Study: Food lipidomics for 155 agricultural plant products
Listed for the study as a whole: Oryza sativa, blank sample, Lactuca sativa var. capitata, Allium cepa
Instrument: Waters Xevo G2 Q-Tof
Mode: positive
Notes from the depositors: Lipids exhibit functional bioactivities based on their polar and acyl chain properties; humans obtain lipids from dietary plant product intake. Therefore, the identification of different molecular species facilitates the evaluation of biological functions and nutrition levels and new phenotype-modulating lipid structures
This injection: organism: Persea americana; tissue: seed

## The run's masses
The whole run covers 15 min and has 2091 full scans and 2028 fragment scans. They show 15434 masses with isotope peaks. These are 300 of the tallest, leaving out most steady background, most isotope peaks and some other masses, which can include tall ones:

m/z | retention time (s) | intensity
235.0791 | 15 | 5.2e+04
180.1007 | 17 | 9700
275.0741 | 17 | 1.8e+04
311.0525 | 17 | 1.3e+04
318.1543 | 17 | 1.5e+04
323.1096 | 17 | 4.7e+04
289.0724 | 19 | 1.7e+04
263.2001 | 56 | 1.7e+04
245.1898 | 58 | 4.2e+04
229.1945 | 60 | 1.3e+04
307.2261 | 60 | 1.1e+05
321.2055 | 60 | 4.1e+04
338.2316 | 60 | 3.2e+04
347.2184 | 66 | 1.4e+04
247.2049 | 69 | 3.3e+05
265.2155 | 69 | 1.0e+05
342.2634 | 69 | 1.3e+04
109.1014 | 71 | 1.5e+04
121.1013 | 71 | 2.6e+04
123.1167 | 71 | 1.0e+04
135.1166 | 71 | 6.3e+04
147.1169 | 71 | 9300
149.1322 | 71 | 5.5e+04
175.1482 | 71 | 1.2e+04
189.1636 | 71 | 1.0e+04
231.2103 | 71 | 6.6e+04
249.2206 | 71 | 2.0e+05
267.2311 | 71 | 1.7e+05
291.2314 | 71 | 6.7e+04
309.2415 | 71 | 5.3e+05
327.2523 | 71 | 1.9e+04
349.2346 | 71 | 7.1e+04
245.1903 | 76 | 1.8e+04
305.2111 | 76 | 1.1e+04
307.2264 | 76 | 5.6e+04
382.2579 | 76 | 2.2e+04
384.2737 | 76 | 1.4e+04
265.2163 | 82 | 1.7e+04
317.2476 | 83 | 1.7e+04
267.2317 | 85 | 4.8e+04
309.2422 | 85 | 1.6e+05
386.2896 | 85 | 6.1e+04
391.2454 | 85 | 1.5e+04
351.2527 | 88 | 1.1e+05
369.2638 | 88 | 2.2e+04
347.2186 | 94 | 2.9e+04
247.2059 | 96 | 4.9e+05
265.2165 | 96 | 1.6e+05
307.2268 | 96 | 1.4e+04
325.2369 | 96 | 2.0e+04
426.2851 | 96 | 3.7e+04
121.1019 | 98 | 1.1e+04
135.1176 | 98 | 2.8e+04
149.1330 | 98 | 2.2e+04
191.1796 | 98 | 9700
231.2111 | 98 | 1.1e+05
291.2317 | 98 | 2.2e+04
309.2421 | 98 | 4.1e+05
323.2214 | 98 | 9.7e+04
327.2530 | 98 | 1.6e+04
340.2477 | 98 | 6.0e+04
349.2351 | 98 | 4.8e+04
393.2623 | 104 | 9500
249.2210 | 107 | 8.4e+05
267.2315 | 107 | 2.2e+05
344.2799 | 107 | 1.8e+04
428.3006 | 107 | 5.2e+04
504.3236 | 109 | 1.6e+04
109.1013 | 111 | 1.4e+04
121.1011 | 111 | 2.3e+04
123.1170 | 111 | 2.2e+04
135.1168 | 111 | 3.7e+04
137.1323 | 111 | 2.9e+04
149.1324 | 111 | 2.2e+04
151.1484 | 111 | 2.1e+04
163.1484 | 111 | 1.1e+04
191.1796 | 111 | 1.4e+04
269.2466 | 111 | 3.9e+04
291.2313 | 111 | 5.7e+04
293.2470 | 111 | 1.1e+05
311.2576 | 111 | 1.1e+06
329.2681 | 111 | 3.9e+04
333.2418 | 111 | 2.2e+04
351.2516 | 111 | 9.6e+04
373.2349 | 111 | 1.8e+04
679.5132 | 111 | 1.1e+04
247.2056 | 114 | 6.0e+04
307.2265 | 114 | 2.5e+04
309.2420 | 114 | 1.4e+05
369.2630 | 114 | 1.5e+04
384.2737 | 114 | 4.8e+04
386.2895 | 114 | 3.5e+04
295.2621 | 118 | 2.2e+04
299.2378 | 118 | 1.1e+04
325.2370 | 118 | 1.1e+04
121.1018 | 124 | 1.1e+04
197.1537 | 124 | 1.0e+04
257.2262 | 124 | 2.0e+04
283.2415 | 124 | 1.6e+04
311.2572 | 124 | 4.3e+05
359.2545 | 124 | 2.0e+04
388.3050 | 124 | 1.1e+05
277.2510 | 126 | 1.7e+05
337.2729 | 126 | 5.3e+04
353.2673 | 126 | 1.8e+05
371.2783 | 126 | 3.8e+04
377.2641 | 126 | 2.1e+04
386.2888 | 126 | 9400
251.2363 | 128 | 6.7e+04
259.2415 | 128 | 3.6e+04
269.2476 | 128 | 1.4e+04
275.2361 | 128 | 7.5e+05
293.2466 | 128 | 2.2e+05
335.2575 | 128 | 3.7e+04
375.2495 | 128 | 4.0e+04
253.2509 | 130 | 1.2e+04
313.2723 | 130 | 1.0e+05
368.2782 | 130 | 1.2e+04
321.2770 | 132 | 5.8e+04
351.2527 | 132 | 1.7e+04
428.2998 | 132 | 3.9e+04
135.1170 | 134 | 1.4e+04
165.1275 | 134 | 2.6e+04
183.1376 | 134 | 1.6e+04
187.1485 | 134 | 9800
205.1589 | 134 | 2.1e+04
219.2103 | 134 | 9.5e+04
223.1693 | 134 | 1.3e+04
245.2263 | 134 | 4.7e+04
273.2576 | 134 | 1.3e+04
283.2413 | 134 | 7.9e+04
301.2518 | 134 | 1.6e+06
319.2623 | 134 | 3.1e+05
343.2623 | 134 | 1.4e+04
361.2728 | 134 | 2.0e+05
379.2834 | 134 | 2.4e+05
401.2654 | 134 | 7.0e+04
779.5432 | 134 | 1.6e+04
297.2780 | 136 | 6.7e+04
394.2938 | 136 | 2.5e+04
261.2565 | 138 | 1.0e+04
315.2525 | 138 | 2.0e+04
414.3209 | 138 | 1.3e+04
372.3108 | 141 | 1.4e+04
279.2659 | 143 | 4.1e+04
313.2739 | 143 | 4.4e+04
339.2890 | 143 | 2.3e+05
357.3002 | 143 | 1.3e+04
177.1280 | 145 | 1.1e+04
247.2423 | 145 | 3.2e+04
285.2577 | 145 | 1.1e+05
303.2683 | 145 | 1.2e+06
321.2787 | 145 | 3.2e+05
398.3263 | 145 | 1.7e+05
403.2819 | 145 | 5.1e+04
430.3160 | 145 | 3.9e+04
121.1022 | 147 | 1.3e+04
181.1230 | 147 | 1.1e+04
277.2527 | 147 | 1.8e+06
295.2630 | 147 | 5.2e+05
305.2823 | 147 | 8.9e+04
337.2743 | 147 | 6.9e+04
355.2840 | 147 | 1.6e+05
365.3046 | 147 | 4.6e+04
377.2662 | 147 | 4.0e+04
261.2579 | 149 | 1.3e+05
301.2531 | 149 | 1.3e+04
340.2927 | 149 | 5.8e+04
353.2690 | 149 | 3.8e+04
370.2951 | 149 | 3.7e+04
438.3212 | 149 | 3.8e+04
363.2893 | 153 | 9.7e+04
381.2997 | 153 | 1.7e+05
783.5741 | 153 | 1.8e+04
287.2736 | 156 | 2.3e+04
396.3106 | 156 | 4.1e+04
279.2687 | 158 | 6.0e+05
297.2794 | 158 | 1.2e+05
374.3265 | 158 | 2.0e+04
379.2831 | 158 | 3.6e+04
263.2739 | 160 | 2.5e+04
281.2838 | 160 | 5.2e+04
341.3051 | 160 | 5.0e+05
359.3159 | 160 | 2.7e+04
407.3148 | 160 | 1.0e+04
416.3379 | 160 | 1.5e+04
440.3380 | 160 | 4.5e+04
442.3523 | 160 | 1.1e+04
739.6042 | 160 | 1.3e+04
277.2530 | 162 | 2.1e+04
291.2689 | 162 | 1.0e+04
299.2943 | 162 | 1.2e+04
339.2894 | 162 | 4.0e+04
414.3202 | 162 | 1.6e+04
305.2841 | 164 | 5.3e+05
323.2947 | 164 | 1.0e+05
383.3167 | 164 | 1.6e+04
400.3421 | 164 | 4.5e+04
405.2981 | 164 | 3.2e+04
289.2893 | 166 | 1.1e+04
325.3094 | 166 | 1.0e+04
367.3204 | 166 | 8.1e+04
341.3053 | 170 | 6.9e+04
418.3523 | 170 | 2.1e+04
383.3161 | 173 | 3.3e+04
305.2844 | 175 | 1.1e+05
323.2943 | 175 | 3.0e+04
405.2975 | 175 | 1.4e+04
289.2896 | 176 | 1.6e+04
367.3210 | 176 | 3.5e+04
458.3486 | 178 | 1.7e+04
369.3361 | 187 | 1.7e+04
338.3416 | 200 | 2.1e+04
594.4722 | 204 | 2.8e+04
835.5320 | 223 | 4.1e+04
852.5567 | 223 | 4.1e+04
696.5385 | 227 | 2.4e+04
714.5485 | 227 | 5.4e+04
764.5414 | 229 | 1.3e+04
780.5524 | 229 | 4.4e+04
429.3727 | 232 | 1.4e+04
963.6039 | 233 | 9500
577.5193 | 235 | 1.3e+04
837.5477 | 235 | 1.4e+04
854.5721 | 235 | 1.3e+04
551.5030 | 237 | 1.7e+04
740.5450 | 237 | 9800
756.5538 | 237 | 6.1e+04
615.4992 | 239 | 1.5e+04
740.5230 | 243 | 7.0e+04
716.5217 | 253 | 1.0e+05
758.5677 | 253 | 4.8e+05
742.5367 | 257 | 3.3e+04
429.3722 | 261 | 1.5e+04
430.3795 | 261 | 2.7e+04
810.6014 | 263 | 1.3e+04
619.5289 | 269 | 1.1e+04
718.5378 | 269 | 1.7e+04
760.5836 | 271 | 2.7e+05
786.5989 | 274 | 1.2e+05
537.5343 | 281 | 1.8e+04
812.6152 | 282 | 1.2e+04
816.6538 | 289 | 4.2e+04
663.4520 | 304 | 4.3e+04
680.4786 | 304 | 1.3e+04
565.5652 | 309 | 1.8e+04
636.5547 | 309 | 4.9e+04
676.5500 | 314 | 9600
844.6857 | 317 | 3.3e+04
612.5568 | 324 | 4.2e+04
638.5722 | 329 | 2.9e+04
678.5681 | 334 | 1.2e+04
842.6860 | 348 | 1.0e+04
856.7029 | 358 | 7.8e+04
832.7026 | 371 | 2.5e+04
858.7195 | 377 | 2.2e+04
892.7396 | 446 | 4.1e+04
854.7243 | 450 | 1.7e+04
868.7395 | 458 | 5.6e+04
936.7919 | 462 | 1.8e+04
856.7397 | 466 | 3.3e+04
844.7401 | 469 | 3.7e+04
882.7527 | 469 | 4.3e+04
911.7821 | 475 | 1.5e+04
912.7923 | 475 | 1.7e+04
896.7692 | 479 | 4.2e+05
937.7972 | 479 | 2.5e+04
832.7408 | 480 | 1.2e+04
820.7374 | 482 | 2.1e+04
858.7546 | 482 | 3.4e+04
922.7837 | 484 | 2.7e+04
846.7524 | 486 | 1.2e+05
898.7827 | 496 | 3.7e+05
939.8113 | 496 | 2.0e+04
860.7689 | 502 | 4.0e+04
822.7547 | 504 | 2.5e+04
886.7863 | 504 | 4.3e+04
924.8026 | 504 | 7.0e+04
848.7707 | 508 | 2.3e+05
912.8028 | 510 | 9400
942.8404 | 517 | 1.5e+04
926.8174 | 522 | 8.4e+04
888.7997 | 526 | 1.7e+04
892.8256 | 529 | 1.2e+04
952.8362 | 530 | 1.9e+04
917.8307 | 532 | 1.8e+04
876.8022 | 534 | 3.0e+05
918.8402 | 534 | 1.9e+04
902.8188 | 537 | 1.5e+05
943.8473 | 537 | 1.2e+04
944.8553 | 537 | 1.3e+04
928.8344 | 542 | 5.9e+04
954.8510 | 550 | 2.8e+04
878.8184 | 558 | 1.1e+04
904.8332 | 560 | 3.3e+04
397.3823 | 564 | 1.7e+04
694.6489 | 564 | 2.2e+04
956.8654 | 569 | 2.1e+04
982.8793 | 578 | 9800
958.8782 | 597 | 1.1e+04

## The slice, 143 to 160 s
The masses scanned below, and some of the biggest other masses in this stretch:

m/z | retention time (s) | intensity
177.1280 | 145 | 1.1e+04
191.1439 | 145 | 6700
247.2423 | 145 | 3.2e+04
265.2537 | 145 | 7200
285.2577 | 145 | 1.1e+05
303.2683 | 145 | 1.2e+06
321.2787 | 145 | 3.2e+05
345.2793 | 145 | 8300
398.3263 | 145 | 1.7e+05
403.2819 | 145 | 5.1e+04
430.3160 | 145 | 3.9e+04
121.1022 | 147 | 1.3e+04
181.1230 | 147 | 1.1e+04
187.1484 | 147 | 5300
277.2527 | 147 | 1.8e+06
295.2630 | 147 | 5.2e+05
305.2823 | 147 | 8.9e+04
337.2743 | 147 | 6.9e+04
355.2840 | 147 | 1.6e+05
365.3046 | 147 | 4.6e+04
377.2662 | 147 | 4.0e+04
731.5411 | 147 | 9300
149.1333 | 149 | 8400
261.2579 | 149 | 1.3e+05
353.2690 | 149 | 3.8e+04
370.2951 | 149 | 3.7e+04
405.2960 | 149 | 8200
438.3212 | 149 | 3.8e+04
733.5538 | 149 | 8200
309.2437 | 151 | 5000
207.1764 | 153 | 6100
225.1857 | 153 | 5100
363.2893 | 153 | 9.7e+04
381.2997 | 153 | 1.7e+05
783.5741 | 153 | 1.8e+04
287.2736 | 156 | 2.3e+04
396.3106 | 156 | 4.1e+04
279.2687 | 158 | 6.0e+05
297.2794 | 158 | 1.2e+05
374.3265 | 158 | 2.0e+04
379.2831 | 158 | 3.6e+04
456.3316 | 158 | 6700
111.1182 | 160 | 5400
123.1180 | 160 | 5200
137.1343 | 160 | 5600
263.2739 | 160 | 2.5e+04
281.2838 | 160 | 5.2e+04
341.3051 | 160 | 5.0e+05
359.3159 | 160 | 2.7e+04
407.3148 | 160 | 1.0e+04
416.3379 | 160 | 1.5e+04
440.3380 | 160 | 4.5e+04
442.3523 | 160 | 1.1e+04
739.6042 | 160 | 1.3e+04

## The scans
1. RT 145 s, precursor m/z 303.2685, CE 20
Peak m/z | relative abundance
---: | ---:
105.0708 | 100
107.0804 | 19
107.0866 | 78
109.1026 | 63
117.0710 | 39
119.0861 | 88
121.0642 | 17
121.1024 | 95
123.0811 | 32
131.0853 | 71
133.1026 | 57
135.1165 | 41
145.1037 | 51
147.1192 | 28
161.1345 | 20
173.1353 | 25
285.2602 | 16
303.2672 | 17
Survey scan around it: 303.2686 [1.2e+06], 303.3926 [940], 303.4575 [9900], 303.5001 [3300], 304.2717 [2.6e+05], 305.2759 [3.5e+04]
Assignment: Ion formula probably C21H35O+. This ion alone may not settle the call. Estimated probability 0.83.
Fragment ions: 303.2672: precursor; 131.0853: C10H11+ (loss of C11H24O); 123.0811: C8H11O+ (loss of C13H24); 121.0642: C8H9O+ (loss of C13H26); 119.0861: C9H11+ (loss of C12H24O); 117.0710: C9H9+ (loss of C12H26O); 107.0866: C8H11+ (loss of C13H24O); 105.0708: C8H9+ (loss of C13H26O)

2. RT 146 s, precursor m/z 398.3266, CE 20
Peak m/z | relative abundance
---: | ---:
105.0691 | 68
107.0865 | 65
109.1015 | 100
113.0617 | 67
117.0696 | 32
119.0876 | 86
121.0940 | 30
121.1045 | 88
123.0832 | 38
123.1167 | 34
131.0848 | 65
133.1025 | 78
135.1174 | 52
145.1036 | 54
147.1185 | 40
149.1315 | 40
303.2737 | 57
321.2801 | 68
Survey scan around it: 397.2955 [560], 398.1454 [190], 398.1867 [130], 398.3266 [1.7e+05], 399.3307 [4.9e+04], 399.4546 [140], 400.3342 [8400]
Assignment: Ion formula probably C23H44NO4+. The call may need more than this one scan.

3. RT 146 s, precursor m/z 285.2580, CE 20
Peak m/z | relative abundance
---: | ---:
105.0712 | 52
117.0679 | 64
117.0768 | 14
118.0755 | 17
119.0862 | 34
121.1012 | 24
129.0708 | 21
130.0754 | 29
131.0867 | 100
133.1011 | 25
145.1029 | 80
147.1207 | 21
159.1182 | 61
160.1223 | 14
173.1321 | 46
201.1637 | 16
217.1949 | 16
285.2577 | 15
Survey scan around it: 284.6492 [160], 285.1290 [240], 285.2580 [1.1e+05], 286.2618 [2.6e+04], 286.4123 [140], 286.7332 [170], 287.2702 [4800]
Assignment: Ion formula probably C21H33+. This ion alone may not settle the call.

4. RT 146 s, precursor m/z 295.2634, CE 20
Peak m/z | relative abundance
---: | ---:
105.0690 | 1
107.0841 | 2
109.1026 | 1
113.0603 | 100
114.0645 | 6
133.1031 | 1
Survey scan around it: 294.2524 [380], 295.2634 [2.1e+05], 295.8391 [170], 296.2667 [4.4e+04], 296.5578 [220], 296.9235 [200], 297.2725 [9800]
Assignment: C19H35O2+; most likely C19H34O2 as [M+H]+. No structure assigned. Estimated probability 0.70.
Fragment ions: 113.0603: C6H9O2+ (loss of C13H26)
Ranked candidates for C19H34O2 [M+H]+: 0.18 tridecyl (2E,4E)-hexa-2,4-dienoate, CC=CC=CC(=O)OCCCCCCCCCCCCC; 0.82 something else

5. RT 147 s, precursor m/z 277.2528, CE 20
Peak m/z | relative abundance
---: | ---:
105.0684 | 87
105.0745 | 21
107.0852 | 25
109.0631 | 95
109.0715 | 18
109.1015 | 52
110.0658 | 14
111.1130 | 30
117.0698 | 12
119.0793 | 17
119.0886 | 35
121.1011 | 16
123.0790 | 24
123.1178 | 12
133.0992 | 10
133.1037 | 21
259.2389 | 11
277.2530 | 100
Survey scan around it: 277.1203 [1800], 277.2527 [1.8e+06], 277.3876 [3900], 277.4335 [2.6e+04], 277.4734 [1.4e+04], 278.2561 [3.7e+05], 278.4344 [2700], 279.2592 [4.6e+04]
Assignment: Ion formula C19H33O+; adduct and structure open. A better scan would help confirm this. Much of the strong signal is not assigned to this ion.

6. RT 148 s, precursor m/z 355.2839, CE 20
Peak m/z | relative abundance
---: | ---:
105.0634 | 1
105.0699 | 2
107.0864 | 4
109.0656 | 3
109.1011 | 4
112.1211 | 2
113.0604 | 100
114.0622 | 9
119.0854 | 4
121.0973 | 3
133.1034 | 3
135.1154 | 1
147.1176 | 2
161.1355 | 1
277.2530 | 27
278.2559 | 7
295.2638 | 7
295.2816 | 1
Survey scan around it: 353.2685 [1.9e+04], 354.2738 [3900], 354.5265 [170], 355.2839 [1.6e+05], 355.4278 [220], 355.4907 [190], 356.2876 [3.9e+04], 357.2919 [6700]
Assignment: C21H39O4+; most likely C21H38O4 as [M+H]+. No structure assigned. Estimated probability 0.93.
Fragment ions: 295.2638: C19H35O2+ (loss of C2H4O2); 277.2530: C19H33O+ (loss of C2H6O3); 119.0854: C9H11+; 113.0604: C6H9O2+; 107.0864: C8H11+
Ranked candidates for C21H38O4 [M+H]+: 0.38 Persenone B, CCCCCCCCCCCCCC=CC(=O)CC(O)COC(C)=O; 0.04 [(2R,3R,4R)-2-methyl-5-oxo-4-tetradecyloxolan-3-yl] acetate, CCCCCCCCCCCCCCC1C(=O)OC(C)C1OC(C)=O; 0.03 7-(2-hydroxytetradecyl)-2,6-dioxabicyclo[3.3.1]nonan-3-one, CCCCCCCCCCCCC(O)CC1CC2CC(CC(=O)O2)O1; 0.55 something else

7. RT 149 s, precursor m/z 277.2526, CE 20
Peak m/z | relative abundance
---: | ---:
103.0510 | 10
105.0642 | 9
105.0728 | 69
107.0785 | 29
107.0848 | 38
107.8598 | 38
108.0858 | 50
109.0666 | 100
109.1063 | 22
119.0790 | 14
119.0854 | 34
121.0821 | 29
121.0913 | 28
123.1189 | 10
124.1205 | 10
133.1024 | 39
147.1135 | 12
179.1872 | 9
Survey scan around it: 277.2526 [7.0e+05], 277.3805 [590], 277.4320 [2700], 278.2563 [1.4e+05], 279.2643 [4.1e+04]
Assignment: Ion formula probably C19H33O+. Much of the strong signal is not assigned to this ion.

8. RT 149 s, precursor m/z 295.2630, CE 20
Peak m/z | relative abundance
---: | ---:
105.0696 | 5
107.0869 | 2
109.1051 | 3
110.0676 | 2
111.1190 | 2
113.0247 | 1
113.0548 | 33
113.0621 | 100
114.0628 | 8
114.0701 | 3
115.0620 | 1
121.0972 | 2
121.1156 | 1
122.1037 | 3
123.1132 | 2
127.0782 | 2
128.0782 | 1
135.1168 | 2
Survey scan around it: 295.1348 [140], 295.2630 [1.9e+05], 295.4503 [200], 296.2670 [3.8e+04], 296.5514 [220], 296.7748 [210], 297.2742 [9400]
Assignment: Ion formula C19H35O2+; adduct and structure open. A better scan would help confirm this. Much of the strong signal is not assigned to this ion.

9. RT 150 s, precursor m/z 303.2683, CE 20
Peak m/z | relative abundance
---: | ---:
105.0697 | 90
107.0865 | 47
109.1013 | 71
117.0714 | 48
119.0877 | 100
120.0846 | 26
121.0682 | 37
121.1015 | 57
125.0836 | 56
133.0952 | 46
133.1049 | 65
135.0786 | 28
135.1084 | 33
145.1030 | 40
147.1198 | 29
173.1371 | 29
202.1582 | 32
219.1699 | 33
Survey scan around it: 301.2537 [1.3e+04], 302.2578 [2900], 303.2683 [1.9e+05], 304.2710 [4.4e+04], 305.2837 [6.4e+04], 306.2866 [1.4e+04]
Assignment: Ion formula probably C21H35O+. Much of the strong signal is not assigned to this ion.

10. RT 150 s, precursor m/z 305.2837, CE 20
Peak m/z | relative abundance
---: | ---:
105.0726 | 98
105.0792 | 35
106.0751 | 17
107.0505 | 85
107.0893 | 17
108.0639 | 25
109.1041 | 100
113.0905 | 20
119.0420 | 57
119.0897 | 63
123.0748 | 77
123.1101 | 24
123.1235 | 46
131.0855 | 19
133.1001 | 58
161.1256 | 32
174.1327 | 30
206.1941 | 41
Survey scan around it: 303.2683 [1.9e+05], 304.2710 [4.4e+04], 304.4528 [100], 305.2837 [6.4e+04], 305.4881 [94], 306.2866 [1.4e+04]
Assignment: Ion formula probably C21H37O+. The call may need more than this one scan. Much of the strong signal is not assigned to this ion.

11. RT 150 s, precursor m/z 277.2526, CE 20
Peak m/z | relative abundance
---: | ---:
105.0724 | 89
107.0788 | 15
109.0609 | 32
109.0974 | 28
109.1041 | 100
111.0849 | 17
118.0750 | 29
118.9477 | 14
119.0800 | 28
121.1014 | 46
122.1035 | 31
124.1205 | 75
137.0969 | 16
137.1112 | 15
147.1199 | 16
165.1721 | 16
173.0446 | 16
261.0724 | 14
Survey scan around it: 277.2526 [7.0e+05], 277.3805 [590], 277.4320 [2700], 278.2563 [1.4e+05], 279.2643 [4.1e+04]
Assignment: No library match. No formula scored well. Fragments with one fitting formula: 137.0969 C9H13O+.

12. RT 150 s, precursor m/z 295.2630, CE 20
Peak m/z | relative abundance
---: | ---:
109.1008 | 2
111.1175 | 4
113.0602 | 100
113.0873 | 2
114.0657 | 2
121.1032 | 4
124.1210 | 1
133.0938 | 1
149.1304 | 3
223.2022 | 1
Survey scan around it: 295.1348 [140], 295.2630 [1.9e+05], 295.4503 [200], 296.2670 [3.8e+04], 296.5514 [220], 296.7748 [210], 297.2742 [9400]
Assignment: C19H35O2+; most likely C19H34O2 as [M+H]+. No structure assigned. Estimated probability 0.82.
Fragment ions: 113.0602: C6H9O2+ (loss of C13H26)
Ranked candidates for C19H34O2 [M+H]+: 0.13 tridecyl (2E,4E)-hexa-2,4-dienoate, CC=CC=CC(=O)OCCCCCCCCCCCCC; 0.87 something else

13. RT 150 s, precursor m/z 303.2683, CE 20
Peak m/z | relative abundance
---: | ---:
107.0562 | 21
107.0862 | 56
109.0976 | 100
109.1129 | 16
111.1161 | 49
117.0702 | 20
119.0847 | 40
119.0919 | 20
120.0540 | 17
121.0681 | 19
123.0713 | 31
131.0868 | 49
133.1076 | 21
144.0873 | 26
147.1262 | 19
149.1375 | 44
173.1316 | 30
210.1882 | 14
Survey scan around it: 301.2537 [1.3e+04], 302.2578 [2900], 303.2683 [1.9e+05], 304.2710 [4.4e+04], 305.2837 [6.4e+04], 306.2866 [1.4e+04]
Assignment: Ion formula probably C21H35O+. Much of the strong signal is not assigned to this ion.

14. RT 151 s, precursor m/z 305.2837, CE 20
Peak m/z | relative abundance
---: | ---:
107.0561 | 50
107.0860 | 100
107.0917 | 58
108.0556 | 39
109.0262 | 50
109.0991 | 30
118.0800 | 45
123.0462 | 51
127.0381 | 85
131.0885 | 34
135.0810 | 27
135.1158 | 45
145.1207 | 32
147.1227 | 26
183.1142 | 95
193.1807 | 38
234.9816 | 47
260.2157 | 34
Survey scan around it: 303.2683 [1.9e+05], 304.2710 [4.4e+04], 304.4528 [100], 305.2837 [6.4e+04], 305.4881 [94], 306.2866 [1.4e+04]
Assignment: Ion formula probably C21H37O+. A better scan would help confirm this. Much of the strong signal is not assigned to this ion.

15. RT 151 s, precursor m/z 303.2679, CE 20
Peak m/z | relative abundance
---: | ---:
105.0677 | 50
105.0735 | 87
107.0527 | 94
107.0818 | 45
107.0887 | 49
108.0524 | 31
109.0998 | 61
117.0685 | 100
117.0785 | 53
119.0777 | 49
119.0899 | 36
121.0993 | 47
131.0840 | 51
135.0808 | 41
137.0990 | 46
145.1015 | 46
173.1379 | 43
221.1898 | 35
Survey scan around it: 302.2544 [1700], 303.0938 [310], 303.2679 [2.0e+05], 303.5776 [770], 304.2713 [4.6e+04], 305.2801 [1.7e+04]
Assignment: Ion formula probably C21H35O+. Much of the strong signal is not assigned to this ion.

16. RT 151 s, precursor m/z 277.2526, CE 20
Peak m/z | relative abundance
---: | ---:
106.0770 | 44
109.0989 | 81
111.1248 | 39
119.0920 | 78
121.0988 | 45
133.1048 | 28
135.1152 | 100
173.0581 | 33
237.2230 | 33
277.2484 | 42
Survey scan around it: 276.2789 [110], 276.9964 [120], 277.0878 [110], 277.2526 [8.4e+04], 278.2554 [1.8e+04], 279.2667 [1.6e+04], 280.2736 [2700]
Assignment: C19H33O+; most likely C19H32O as [M+H]+. No structure assigned. Much of the strong signal is not assigned to this ion.

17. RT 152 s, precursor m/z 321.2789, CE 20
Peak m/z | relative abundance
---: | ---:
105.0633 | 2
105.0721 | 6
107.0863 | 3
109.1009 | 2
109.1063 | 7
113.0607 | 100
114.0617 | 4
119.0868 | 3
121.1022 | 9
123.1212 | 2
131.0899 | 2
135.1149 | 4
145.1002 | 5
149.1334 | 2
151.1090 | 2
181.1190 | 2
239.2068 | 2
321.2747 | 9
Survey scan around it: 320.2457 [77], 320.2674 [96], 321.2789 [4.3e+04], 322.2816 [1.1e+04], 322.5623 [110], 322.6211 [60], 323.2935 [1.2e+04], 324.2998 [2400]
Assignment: Comes out with scan 2, whose fragments include this mass, so it may be a piece broken off in the ion source. Without that clue: Ion formula probably C21H37O2+. A better scan would help confirm this. Estimated probability 0.83.
Fragment ions: 145.1002: C11H13+; 113.0607: C6H9O2+
Ranked candidates for C21H36O2 [M+H]+: 0.19 pregnanediol, CC(O)C1CCC2C3CCC4CC(O)CCC4(C)C3CCC12C; 0.04 CC(=CCCC=C(C)CCC=C(C)CCC1OC1(C)C)CCO; 0.77 something else

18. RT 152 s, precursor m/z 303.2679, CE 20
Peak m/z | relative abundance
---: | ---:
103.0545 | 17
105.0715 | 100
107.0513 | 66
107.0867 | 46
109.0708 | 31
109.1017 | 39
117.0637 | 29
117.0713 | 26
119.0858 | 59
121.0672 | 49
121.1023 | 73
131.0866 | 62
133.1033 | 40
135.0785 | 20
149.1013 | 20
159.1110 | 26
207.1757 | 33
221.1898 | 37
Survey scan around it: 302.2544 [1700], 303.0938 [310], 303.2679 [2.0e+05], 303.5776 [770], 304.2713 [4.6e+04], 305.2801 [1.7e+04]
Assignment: Ion formula probably C21H35O+. A better scan would help confirm this.

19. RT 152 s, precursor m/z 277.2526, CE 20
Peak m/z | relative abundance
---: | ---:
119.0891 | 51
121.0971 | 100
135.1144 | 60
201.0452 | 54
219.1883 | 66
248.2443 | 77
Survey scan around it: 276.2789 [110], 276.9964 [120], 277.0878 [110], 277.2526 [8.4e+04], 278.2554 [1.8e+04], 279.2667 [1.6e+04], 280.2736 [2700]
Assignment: Ion formula C19H33O+; adduct and structure open. A better scan would help confirm this. Much of the strong signal is not assigned to this ion.

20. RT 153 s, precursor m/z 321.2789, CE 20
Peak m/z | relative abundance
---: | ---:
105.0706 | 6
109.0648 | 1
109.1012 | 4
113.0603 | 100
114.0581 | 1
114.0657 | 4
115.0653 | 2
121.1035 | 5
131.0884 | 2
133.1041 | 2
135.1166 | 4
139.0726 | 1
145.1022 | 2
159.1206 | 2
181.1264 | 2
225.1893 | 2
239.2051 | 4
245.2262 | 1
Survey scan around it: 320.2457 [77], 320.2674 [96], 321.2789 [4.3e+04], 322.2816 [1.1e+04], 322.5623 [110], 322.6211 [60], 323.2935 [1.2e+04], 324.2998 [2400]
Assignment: Appears at about the same time as scan 2, which has this ion among its fragments, so it may be a piece broken off in the ion source. Going by this scan only: C21H37O2+; most likely C21H36O2 as [M+H]+. No structure assigned. Estimated probability 0.85.
Fragment ions: 113.0603: C6H9O2+; 105.0706: C8H9+

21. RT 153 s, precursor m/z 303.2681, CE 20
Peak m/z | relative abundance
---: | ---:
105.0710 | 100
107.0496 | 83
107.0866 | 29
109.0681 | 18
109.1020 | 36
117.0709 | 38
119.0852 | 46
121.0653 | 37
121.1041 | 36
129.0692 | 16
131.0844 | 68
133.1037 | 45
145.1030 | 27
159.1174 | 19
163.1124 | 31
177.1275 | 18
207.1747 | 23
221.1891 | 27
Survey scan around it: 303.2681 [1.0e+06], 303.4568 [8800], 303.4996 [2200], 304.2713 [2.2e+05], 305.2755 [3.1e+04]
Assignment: Ion formula probably C21H35O+. A better scan would help confirm this. Estimated probability 0.76.
Fragment ions: 221.1891: C15H25O+ (loss of C6H10); 207.1747: C14H23O+ (loss of C7H12); 177.1275: C12H17O+ (loss of C9H18); 163.1124: C11H15O+ (loss of C10H20); 159.1174: C12H15+ (loss of C9H20O); 131.0844: C10H11+ (loss of C11H24O); 129.0692: C10H9+; 121.0653: C8H9O+ (loss of C13H26); 119.0852: C9H11+ (loss of C12H24O); 117.0709: C9H9+ (loss of C12H26O); 109.1020: C8H13+ (loss of C13H22O); 107.0866: C8H11+ (loss of C13H24O); 107.0496: C7H7O+ (loss of C14H28); 105.0710: C8H9+ (loss of C13H26O)

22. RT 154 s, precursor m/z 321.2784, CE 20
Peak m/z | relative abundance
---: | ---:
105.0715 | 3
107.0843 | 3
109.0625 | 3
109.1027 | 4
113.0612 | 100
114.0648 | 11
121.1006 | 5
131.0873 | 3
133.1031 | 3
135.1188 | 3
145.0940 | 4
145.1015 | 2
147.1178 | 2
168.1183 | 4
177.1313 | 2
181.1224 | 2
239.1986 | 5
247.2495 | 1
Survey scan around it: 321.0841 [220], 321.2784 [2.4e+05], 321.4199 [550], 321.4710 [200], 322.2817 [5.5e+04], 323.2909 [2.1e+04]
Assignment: Elutes with scan 2, which has this ion among its fragments, so it may be a piece formed before the scan. From this scan alone: Ion formula probably C21H37O2+. A better scan would help confirm this. Much of the strong signal is not assigned to this ion.

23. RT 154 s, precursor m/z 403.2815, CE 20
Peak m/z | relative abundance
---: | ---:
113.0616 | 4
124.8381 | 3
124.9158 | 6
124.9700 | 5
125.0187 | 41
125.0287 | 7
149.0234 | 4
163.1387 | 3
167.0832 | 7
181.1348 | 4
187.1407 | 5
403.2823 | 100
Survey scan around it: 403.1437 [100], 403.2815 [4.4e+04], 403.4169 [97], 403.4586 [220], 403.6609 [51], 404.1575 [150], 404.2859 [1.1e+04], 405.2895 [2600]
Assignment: Ion formula probably C23H40NaO4+. This ion alone may not settle the call.

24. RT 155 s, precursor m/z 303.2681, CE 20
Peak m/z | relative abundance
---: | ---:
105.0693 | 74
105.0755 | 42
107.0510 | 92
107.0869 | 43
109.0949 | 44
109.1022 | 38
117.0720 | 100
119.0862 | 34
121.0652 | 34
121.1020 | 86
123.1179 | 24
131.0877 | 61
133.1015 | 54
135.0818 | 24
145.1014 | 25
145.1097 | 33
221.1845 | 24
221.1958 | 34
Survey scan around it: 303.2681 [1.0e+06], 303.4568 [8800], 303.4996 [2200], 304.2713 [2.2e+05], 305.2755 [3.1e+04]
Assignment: Ion formula probably C21H35O+. Much of the strong signal is not assigned to this ion.

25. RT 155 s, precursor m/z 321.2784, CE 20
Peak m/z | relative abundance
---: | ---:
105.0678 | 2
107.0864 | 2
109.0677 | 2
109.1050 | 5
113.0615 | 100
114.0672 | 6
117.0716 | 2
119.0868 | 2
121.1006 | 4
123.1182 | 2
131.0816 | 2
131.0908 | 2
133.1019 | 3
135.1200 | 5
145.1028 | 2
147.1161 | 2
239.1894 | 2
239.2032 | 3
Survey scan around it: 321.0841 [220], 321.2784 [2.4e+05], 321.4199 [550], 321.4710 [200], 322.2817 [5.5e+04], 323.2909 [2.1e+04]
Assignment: Appears at about the same time as scan 2, whose fragments include this mass, so it may be a piece formed before the scan. From this scan alone: Ion formula probably C21H37O2+. A better scan would help confirm this. Much of the strong signal is not assigned to this ion.

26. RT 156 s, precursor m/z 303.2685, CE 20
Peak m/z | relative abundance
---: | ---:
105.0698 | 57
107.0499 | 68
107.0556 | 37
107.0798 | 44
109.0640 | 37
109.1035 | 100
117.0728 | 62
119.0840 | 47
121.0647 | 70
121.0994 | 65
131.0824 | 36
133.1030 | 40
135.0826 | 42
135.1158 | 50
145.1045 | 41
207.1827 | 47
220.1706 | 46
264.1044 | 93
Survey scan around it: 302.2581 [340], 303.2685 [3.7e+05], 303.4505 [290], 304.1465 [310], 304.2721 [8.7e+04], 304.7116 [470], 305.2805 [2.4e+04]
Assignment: Ion formula probably C21H35O+. A better scan would help confirm this. Much of the strong signal is not assigned to this ion.

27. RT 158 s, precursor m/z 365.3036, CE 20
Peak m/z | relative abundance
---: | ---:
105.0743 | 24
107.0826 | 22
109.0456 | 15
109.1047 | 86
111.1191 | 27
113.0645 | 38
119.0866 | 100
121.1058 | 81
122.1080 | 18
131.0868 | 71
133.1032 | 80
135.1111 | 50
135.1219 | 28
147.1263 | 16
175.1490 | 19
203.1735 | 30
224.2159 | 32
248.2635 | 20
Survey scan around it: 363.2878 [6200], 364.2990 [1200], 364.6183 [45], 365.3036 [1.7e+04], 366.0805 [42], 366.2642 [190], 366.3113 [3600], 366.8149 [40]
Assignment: Ion formula probably C23H41O3+. Much of the strong signal is not assigned to this ion.

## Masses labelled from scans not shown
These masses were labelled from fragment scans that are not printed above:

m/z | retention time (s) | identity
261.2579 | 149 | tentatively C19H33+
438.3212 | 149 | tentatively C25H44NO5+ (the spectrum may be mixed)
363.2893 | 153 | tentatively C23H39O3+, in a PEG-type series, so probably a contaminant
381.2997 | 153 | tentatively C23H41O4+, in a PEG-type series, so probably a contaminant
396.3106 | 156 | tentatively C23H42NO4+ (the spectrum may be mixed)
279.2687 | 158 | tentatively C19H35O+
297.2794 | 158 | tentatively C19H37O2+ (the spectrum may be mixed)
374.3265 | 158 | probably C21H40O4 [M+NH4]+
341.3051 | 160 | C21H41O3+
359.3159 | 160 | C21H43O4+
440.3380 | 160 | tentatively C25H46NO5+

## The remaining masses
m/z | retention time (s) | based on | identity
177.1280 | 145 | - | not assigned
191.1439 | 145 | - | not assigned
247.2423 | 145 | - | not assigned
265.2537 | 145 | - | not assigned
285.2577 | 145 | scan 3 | tentatively C21H33+
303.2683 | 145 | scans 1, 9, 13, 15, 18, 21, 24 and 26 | tentatively C21H35O+
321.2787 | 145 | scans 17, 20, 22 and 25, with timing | C21H37O2+, probably an in-source fragment of the molecule that gives 398.3263 (tentatively C23H44NO4+)
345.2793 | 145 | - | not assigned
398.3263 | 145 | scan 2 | tentatively C23H44NO4+
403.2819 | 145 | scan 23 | tentatively C23H40NaO4+
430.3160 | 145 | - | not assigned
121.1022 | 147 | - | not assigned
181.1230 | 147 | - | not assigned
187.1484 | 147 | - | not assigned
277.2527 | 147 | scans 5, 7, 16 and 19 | probably C19H32O [M+H]+ (the spectrum may be mixed)
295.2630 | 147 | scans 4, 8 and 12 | probably C19H34O2 [M+H]+, in a PEG-type series, so probably a contaminant
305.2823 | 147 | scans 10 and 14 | tentatively C21H37O+ (the spectrum may be mixed)
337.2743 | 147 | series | likely a PEG-type polymer or detergent, in a series with steps of C2H4O
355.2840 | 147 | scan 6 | probably C21H38O4 [M+H]+
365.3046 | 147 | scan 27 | tentatively C23H41O3+ (the spectrum may be mixed)
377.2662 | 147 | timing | probably [M+Na]+ of the molecule that gives 355.2840 (C21H38O4)
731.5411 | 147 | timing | probably [2M+Na]+ of the molecule that gives 355.2840 (C21H38O4)
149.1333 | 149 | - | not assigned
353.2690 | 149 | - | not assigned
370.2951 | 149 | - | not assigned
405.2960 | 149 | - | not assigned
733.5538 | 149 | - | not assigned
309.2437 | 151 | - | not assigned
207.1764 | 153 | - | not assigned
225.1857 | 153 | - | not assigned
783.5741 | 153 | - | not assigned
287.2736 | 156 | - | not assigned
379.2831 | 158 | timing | probably [M+Na]+ of the molecule that gives 374.3265 (C21H40O4)
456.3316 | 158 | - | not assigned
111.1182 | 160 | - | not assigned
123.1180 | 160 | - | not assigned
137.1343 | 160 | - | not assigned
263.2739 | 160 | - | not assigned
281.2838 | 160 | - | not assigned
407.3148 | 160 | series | likely a PEG-type polymer or detergent, in a series with steps of C2H4O
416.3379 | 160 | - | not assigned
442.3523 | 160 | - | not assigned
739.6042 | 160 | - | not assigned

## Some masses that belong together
- At 147 s, 3 masses probably come from one molecule, C21H38O4: 355.2840 [M+H]+, 377.2662 [M+Na]+ and 731.5411 [2M+Na]+.
- At 158 s, 2 masses probably come from one molecule, C21H40O4: 374.3265 [M+NH4]+ and 379.2831 [M+Na]+.